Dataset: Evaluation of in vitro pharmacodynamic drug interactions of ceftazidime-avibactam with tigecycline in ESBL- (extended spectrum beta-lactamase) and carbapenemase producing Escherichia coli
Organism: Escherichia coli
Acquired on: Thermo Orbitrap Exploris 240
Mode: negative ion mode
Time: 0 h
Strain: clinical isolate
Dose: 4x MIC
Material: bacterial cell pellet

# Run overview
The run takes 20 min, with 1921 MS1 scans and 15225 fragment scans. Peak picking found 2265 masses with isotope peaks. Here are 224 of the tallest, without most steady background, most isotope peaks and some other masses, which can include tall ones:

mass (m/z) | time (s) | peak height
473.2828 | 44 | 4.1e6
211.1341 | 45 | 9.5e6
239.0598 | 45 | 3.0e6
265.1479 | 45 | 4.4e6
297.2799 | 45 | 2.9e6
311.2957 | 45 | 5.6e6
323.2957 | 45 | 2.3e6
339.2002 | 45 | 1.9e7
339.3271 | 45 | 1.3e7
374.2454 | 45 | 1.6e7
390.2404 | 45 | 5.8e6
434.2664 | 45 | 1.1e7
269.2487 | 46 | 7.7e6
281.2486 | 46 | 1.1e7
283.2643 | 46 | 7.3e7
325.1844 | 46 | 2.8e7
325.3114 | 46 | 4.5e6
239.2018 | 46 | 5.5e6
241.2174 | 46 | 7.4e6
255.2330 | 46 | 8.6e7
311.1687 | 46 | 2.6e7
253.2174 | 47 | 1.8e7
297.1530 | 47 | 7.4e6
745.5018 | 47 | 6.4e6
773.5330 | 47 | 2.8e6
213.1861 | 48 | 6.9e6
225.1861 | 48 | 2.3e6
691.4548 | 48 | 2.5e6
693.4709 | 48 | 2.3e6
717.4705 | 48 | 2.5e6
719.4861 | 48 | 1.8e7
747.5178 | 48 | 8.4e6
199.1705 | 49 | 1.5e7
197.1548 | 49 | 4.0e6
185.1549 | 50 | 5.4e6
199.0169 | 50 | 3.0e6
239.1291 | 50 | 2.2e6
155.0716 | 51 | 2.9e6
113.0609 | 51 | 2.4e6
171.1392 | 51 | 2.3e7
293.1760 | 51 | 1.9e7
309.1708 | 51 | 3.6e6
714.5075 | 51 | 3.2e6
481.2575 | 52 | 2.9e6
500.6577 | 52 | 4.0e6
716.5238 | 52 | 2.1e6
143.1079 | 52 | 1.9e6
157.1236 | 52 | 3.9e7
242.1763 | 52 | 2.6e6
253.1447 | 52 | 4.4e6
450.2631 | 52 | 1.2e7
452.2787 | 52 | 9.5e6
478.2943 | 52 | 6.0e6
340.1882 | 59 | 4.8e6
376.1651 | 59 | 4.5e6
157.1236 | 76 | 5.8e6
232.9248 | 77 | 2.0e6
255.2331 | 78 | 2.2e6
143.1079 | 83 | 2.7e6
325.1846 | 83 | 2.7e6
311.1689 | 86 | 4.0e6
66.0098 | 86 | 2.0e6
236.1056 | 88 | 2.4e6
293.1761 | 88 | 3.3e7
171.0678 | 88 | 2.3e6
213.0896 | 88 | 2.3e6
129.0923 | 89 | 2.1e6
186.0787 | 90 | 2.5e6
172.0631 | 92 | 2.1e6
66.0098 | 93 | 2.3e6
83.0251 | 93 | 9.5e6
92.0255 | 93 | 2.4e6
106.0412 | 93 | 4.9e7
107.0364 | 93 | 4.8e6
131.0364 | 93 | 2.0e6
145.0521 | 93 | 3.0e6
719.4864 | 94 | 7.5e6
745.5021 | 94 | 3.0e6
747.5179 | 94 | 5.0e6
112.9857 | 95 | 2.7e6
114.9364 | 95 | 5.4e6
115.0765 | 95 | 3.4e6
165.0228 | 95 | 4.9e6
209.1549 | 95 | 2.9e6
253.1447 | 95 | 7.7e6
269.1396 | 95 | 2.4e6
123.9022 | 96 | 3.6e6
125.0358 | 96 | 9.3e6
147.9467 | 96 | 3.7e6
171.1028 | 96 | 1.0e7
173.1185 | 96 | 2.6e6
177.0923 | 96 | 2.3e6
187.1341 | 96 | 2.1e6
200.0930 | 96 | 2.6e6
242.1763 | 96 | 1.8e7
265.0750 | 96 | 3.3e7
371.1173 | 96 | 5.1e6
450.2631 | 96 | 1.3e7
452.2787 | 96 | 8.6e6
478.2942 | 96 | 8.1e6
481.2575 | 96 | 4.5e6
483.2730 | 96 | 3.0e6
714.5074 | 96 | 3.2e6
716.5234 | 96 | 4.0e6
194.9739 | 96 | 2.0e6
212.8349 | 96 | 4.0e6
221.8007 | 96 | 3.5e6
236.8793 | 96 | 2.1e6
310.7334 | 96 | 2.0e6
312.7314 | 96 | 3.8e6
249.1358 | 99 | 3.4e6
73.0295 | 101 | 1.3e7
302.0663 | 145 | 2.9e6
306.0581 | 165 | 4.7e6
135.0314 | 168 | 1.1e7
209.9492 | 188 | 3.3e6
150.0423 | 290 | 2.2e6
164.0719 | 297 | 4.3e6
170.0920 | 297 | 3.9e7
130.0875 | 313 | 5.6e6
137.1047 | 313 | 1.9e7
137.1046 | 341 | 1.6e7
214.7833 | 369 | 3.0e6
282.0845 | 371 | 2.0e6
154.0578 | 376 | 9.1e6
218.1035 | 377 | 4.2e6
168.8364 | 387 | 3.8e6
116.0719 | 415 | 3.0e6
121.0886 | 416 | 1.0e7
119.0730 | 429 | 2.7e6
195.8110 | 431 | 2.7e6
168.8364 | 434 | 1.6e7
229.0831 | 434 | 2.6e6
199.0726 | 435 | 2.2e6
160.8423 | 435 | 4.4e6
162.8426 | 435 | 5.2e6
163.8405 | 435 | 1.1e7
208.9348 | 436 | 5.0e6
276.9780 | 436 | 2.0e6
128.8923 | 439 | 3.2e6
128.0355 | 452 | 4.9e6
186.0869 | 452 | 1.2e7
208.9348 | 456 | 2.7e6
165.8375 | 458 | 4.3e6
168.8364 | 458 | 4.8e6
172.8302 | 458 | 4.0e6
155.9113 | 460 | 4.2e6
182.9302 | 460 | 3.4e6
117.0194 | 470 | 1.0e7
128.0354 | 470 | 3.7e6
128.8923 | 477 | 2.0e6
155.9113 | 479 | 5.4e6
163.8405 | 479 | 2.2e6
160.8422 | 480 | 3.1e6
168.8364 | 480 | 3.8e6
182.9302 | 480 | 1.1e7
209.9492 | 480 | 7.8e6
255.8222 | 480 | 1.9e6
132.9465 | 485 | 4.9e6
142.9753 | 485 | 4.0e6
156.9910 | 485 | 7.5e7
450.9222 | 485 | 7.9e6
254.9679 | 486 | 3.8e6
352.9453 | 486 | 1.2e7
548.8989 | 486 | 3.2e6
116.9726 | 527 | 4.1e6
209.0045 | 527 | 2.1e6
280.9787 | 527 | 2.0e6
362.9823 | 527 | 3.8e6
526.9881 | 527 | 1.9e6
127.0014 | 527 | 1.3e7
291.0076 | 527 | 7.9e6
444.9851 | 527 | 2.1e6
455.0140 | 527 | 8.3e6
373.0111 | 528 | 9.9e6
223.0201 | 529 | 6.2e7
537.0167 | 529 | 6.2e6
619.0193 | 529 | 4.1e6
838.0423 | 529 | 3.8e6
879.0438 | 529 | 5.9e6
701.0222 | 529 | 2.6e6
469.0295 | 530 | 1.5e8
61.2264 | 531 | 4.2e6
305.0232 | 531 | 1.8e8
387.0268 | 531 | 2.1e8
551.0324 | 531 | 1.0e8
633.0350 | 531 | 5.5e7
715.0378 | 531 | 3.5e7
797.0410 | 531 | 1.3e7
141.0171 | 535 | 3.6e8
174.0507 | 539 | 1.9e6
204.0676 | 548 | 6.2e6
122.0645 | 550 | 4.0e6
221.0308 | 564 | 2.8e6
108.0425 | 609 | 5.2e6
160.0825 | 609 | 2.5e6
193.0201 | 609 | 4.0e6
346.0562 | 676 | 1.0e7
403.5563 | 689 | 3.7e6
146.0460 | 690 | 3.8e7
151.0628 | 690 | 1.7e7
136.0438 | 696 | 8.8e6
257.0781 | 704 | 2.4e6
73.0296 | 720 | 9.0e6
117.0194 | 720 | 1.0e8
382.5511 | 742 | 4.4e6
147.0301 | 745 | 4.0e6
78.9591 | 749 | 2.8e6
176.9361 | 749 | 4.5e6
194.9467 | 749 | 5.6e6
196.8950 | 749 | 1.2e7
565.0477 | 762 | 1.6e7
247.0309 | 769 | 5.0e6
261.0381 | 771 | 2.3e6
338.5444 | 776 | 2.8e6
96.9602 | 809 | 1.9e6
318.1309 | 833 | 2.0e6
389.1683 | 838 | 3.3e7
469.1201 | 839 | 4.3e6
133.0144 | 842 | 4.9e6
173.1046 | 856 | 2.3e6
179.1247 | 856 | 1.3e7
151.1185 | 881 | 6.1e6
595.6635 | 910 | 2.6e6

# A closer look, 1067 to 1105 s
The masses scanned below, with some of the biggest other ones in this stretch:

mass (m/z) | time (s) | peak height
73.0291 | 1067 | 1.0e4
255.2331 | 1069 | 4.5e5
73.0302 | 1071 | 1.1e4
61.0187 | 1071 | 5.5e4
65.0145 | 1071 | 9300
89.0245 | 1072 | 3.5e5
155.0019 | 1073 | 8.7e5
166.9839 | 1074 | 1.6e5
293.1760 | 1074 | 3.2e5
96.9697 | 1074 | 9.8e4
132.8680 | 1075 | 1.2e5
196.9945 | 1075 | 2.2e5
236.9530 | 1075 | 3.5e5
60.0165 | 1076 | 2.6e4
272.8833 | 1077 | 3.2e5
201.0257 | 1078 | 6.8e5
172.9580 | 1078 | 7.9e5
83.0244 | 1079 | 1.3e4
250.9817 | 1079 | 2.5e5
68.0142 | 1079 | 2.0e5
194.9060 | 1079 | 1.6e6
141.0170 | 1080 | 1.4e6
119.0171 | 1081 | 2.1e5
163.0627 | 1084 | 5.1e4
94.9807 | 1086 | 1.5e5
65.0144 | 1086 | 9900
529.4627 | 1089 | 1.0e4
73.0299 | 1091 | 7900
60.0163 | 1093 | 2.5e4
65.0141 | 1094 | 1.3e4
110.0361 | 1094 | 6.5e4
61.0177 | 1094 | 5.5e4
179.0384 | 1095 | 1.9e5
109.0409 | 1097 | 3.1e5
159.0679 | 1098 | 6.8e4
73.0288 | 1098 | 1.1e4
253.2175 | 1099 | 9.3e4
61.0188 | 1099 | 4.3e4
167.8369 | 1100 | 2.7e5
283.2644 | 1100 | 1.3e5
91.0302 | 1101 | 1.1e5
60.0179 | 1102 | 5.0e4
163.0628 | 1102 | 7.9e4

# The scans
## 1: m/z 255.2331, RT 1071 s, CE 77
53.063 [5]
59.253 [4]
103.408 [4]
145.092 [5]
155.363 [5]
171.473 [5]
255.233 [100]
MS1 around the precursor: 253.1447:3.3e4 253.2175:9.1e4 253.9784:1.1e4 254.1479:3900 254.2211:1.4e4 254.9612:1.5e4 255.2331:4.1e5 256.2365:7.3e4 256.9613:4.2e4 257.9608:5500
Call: Ion formula C16H31O2-; adduct and structure open. This scan alone may not settle the call.

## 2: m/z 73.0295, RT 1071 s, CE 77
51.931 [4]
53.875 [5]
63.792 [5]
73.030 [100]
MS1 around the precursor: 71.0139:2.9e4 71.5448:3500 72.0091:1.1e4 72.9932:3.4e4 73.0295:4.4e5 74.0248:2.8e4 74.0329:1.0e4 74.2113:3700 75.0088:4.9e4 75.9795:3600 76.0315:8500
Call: Ion formula C3H5O2-; adduct and structure open. This scan alone may not settle the call.

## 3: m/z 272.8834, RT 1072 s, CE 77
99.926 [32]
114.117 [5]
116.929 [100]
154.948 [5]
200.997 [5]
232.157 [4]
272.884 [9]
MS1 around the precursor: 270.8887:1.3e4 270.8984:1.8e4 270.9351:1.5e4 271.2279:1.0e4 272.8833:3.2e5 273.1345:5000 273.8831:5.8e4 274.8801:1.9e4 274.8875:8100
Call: Likely inorganic or metal-containing ion.

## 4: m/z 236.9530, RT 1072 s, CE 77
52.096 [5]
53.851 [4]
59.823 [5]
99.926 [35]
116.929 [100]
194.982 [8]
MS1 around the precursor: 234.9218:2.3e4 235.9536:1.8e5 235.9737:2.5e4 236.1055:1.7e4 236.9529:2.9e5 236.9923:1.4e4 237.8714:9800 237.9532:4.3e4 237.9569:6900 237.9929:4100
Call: Likely inorganic or metal-containing ion. This scan alone may not settle the call.

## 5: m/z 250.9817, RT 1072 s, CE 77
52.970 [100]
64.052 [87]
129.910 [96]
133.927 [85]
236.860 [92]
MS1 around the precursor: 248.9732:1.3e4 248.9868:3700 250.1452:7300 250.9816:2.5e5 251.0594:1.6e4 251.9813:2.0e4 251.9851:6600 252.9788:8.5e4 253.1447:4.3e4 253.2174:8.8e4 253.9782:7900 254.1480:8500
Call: Likely inorganic or metal-containing ion.

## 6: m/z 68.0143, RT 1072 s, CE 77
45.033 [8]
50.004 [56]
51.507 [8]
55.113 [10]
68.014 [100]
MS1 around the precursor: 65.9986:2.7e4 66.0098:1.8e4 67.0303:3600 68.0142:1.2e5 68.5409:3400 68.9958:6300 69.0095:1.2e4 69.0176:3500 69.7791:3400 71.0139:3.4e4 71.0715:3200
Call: Ion C3H2NO-, likely [M-H]- of C3H3NO; structure open.
Assigned peaks:
68.014 C3H2NO- (precursor)
50.004 C3N- (H2O lost)

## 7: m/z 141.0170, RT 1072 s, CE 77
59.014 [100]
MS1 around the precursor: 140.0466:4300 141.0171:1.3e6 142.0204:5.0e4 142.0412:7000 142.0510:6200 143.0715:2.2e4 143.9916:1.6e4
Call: Tentative composition C4H6NaO4-. Another ion of the same compound would help confirm this.
Assigned peaks:
59.014 C2H3O2- (C2H3NaO2 lost)

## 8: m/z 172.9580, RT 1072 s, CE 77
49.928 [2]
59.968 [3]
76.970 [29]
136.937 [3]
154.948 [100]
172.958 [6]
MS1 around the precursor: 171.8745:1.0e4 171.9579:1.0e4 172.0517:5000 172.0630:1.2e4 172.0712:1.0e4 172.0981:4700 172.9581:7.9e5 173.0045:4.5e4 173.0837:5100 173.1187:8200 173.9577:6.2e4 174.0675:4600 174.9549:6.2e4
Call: Tentative composition C2H5O5S2-. This scan alone may not settle the call.
Assigned peaks:
172.958 C2H5O5S2- (precursor)
154.948 C2H3O4S2- (H2O lost)
76.970 CHO2S- (CH4O3S lost)

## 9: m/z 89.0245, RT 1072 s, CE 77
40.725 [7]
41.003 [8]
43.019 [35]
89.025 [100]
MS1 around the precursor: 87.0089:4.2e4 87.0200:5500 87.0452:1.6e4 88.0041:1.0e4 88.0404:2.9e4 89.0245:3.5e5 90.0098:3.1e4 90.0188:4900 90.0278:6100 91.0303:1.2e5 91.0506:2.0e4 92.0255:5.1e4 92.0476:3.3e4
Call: Ion formula C3H5O3-; adduct and structure open.
Assigned peaks:
89.025 C3H5O3- (precursor)
43.019 C2H3O- (CH2O2 lost)
41.003 C2HO- (CH4O2 lost)

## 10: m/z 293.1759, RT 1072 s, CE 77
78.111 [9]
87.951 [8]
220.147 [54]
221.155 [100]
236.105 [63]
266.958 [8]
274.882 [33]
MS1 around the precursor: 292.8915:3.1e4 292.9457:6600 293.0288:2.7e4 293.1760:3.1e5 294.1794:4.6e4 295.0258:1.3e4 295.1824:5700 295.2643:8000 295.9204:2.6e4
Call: Formula candidates: C17H25O4- 0.86. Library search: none.

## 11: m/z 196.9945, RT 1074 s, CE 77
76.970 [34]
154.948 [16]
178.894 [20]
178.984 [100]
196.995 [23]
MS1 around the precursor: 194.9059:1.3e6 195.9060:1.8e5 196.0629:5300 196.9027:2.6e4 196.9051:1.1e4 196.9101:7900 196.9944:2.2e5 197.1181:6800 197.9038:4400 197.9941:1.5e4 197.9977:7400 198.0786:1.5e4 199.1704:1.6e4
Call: Likely inorganic or metal-containing ion.

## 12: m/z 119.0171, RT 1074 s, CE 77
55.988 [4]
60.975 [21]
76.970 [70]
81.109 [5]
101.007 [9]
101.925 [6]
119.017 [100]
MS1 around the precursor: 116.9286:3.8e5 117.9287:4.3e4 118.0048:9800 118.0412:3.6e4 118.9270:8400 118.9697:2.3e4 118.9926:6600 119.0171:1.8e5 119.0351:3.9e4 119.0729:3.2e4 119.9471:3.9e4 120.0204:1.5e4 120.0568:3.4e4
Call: Tentative composition C4H7O2S-. Likely class: Sulfonyls.
Assigned peaks:
119.017 C4H7O2S- (precursor)
101.007 C4H5OS- (H2O lost)
76.970 CHO2S- (C3H6 lost)
60.975 CHOS- (C3H6O lost)

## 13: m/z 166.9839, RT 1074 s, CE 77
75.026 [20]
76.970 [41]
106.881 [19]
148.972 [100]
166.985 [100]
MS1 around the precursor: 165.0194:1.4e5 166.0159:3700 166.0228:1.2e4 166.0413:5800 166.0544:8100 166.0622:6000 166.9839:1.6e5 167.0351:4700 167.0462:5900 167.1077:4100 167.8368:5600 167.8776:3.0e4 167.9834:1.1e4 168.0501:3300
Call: Likely inorganic or metal-containing ion.

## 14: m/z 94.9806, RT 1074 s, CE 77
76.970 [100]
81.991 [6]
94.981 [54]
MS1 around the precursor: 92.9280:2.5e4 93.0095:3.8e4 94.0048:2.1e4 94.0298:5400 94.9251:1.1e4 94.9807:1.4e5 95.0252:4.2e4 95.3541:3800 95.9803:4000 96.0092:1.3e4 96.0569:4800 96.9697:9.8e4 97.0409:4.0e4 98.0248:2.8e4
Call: Ion CH3O3S-, likely [M-H]- of CH4O3S; structure open. This scan alone may not settle the call.
Candidates for CH4O3S [M-H]-, with the chance of each:
Methanesulfonic acid, CS(=O)(=O)O (0.29)
C=S(=O)(O)O (0.04)
hydroxymethanesulfinic acid, O=S(O)CO (0.03)
something else (0.64)
Assigned peaks:
94.981 CH3O3S- (precursor)
76.970 CHO2S- (H2O lost)

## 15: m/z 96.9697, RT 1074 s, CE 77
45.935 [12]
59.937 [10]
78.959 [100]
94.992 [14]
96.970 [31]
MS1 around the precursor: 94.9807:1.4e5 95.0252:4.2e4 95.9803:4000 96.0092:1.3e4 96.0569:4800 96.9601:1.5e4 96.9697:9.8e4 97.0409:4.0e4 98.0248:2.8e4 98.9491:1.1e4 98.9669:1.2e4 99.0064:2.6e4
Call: Tentative composition CH2ClO3-. This scan alone may not settle the call.
Candidates for CH3ClO3 [M-H]-, with the chance of each:
chloromethanetriol, OC(O)(O)Cl (0.23)
something else (0.77)
Assigned peaks:
96.970 CH2ClO3- (precursor)
78.959 CClO2- (H2O lost)

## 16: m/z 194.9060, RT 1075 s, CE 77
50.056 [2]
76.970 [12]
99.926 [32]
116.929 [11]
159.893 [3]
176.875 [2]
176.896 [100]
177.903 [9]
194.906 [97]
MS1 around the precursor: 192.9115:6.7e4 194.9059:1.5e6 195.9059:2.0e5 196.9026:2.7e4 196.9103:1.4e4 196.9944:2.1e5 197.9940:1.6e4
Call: Likely inorganic or metal-containing ion.

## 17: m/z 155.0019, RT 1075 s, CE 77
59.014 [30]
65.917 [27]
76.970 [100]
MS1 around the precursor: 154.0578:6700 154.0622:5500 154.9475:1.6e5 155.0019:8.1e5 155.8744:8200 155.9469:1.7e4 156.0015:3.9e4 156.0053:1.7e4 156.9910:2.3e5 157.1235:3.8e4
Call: Tentative composition C3H7O5S-. This scan alone may not settle the call.
Assigned peaks:
76.970 CHO2S- (C2H6O3 lost)
59.014 C2H3O2- (CH4O3S lost)

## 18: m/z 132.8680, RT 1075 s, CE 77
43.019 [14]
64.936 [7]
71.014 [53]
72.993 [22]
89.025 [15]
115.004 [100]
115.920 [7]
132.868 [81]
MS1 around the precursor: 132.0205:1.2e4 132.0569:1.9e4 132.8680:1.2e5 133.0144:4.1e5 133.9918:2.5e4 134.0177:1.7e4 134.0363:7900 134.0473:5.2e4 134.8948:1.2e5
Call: Formula: undetermined. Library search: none. The spectrum may be mixed.

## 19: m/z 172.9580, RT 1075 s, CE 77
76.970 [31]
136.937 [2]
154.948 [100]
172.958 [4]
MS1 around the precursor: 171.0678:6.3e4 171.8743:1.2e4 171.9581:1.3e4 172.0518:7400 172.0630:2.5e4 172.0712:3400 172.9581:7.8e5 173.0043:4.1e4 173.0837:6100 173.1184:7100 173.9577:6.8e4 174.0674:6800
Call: Tentative composition C2H5O5S2-. This scan alone may not settle the call.
Assigned peaks:
172.958 C2H5O5S2- (precursor)
154.948 C2H3O4S2- (H2O lost)
76.970 CHO2S- (CH4O3S lost)

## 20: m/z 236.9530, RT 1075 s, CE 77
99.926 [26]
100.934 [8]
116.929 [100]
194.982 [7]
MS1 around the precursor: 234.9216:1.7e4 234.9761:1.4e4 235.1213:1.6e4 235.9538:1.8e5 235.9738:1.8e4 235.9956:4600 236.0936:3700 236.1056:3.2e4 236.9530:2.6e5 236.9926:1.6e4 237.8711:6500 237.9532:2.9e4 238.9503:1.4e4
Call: Likely inorganic or metal-containing ion. This scan alone may not settle the call.

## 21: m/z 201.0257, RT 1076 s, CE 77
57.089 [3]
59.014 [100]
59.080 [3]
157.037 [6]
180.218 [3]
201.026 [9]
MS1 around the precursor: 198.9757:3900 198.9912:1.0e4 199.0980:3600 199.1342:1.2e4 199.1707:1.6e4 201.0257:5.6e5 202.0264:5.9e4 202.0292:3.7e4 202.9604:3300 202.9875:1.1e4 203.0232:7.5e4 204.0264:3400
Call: Formula candidates: C5H13O4S2- 0.08. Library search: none.

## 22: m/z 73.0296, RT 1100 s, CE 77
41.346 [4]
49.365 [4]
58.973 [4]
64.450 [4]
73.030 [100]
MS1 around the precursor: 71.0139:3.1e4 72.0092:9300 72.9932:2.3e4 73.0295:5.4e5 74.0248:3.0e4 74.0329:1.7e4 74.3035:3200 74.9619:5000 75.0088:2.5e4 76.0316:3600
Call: Ion formula C3H5O2-; adduct and structure open. This scan alone may not settle the call.

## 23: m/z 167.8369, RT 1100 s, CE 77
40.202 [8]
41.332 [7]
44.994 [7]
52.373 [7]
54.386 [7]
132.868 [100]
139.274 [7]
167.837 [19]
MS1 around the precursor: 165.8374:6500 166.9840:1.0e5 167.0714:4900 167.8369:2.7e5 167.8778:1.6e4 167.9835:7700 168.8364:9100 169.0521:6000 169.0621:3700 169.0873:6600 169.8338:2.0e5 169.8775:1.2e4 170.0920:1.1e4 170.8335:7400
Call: Likely inorganic or metal-containing ion. This scan alone may not settle the call.

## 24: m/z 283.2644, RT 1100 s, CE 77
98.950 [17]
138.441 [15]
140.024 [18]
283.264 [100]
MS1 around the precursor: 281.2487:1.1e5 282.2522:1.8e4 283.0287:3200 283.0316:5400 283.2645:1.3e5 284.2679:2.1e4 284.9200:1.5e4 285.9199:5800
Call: Ion formula C18H35O2-; adduct and structure open. This scan alone may not settle the call.

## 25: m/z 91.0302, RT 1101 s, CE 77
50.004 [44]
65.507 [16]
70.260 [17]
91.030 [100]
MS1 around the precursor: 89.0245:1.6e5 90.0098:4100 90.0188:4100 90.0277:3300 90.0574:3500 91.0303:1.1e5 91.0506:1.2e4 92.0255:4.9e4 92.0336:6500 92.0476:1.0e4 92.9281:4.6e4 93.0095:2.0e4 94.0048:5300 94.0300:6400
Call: Ion C5H3N2-, likely [M-H]- of C5H4N2; structure open. This scan alone may not settle the call.
Candidates for C5H4N2 [M-H]-, with the chance of each:
Pyrrole-2-carbonitrile, N#Cc1ccc[nH]1 (0.28)
1H-pyrrole-3-carbonitrile, N#Cc1cc[nH]c1 (0.05)
something else (0.67)
Assigned peaks:
91.030 C5H3N2- (precursor)
50.004 C3N- (C2H3N lost)

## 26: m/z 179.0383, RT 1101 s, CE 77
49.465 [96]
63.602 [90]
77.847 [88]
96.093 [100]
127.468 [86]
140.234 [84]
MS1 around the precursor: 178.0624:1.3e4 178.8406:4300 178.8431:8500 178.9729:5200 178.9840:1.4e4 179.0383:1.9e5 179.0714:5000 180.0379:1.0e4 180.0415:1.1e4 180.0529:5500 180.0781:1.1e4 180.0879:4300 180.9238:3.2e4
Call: Tentative composition C6H11O4S-. This scan alone may not settle the call. Some main peaks are unassigned, so the spectrum may be mixed.

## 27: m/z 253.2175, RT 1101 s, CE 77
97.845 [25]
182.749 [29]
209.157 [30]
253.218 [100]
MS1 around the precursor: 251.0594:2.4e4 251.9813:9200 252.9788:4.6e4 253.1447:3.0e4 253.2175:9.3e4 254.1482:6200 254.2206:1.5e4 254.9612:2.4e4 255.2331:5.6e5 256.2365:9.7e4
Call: Ion formula C16H29O2-; adduct and structure open. This scan alone may not settle the call.

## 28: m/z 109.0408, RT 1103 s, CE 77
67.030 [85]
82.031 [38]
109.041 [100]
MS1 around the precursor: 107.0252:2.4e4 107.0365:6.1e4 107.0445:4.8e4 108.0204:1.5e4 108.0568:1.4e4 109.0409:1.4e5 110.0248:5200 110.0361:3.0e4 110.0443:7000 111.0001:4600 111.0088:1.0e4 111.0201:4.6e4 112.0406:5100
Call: Ion C5H5N2O-, likely [M-H]- of C5H6N2O; structure open.
Assigned peaks:
109.041 C5H5N2O- (precursor)
82.031 C4H4NO- (HCN lost)
67.030 C3H3N2- (C2H2O lost)

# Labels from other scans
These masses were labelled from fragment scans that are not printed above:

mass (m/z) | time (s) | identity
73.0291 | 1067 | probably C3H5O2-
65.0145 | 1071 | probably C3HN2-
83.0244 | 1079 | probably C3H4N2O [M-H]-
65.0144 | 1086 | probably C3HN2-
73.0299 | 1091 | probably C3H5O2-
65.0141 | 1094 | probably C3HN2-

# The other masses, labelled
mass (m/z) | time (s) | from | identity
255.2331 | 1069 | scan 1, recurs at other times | probably C16H31O2- (perhaps background, or a peak's tail)
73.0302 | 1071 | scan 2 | probably C3H5O2-
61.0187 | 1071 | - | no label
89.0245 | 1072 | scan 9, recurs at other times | C3H5O3- (perhaps background, or a peak's tail)
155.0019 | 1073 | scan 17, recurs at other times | tentatively C3H7O5S- (perhaps background, or a peak's tail)
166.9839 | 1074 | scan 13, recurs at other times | probably an inorganic or metal-containing ion (perhaps background, or a peak's tail)
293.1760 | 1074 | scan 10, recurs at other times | no label (perhaps background, or a peak's tail)
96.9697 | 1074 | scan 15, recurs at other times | tentatively CH2ClO3- (perhaps background, or a peak's tail)
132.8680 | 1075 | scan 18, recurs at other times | no label (perhaps background, or a peak's tail)
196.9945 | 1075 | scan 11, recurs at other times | probably an inorganic or metal-containing ion (perhaps background, or a peak's tail)
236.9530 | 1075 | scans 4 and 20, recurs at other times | probably an inorganic or metal-containing ion (perhaps background, or a peak's tail)
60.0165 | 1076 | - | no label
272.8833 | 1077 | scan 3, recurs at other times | probably an inorganic or metal-containing ion (perhaps background, or a peak's tail)
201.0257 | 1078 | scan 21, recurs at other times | no label (perhaps background, or a peak's tail)
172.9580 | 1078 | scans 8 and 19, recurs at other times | tentatively C2H5O5S2- (perhaps background, or a peak's tail)
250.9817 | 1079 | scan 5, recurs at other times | probably an inorganic or metal-containing ion (perhaps background, or a peak's tail)
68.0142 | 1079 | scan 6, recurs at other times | probably C3H3NO [M-H]- (perhaps background, or a peak's tail)
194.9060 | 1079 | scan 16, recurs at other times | probably an inorganic or metal-containing ion (perhaps background, or a peak's tail)
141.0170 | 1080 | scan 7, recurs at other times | tentatively C4H6NaO4- (perhaps background, or a peak's tail)
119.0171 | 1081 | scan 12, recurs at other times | tentatively C4H7O2S- (perhaps background, or a peak's tail)
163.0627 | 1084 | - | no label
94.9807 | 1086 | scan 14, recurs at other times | probably CH4O3S [M-H]- (perhaps background, or a peak's tail)
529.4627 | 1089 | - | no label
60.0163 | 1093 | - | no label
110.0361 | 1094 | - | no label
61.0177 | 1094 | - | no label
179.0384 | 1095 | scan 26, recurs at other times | tentatively C6H11O4S- (the spectrum may be mixed) (perhaps background, or a peak's tail)
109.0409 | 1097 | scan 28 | probably C5H6N2O [M-H]-
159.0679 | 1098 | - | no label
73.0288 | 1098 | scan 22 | probably C3H5O2-
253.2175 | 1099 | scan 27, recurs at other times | probably C16H29O2- (perhaps background, or a peak's tail)
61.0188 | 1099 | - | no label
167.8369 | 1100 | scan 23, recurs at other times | probably an inorganic or metal-containing ion (perhaps background, or a peak's tail)
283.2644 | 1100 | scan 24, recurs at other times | probably C18H35O2- (perhaps background, or a peak's tail)
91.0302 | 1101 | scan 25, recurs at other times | probably C5H4N2 [M-H]- (perhaps background, or a peak's tail)
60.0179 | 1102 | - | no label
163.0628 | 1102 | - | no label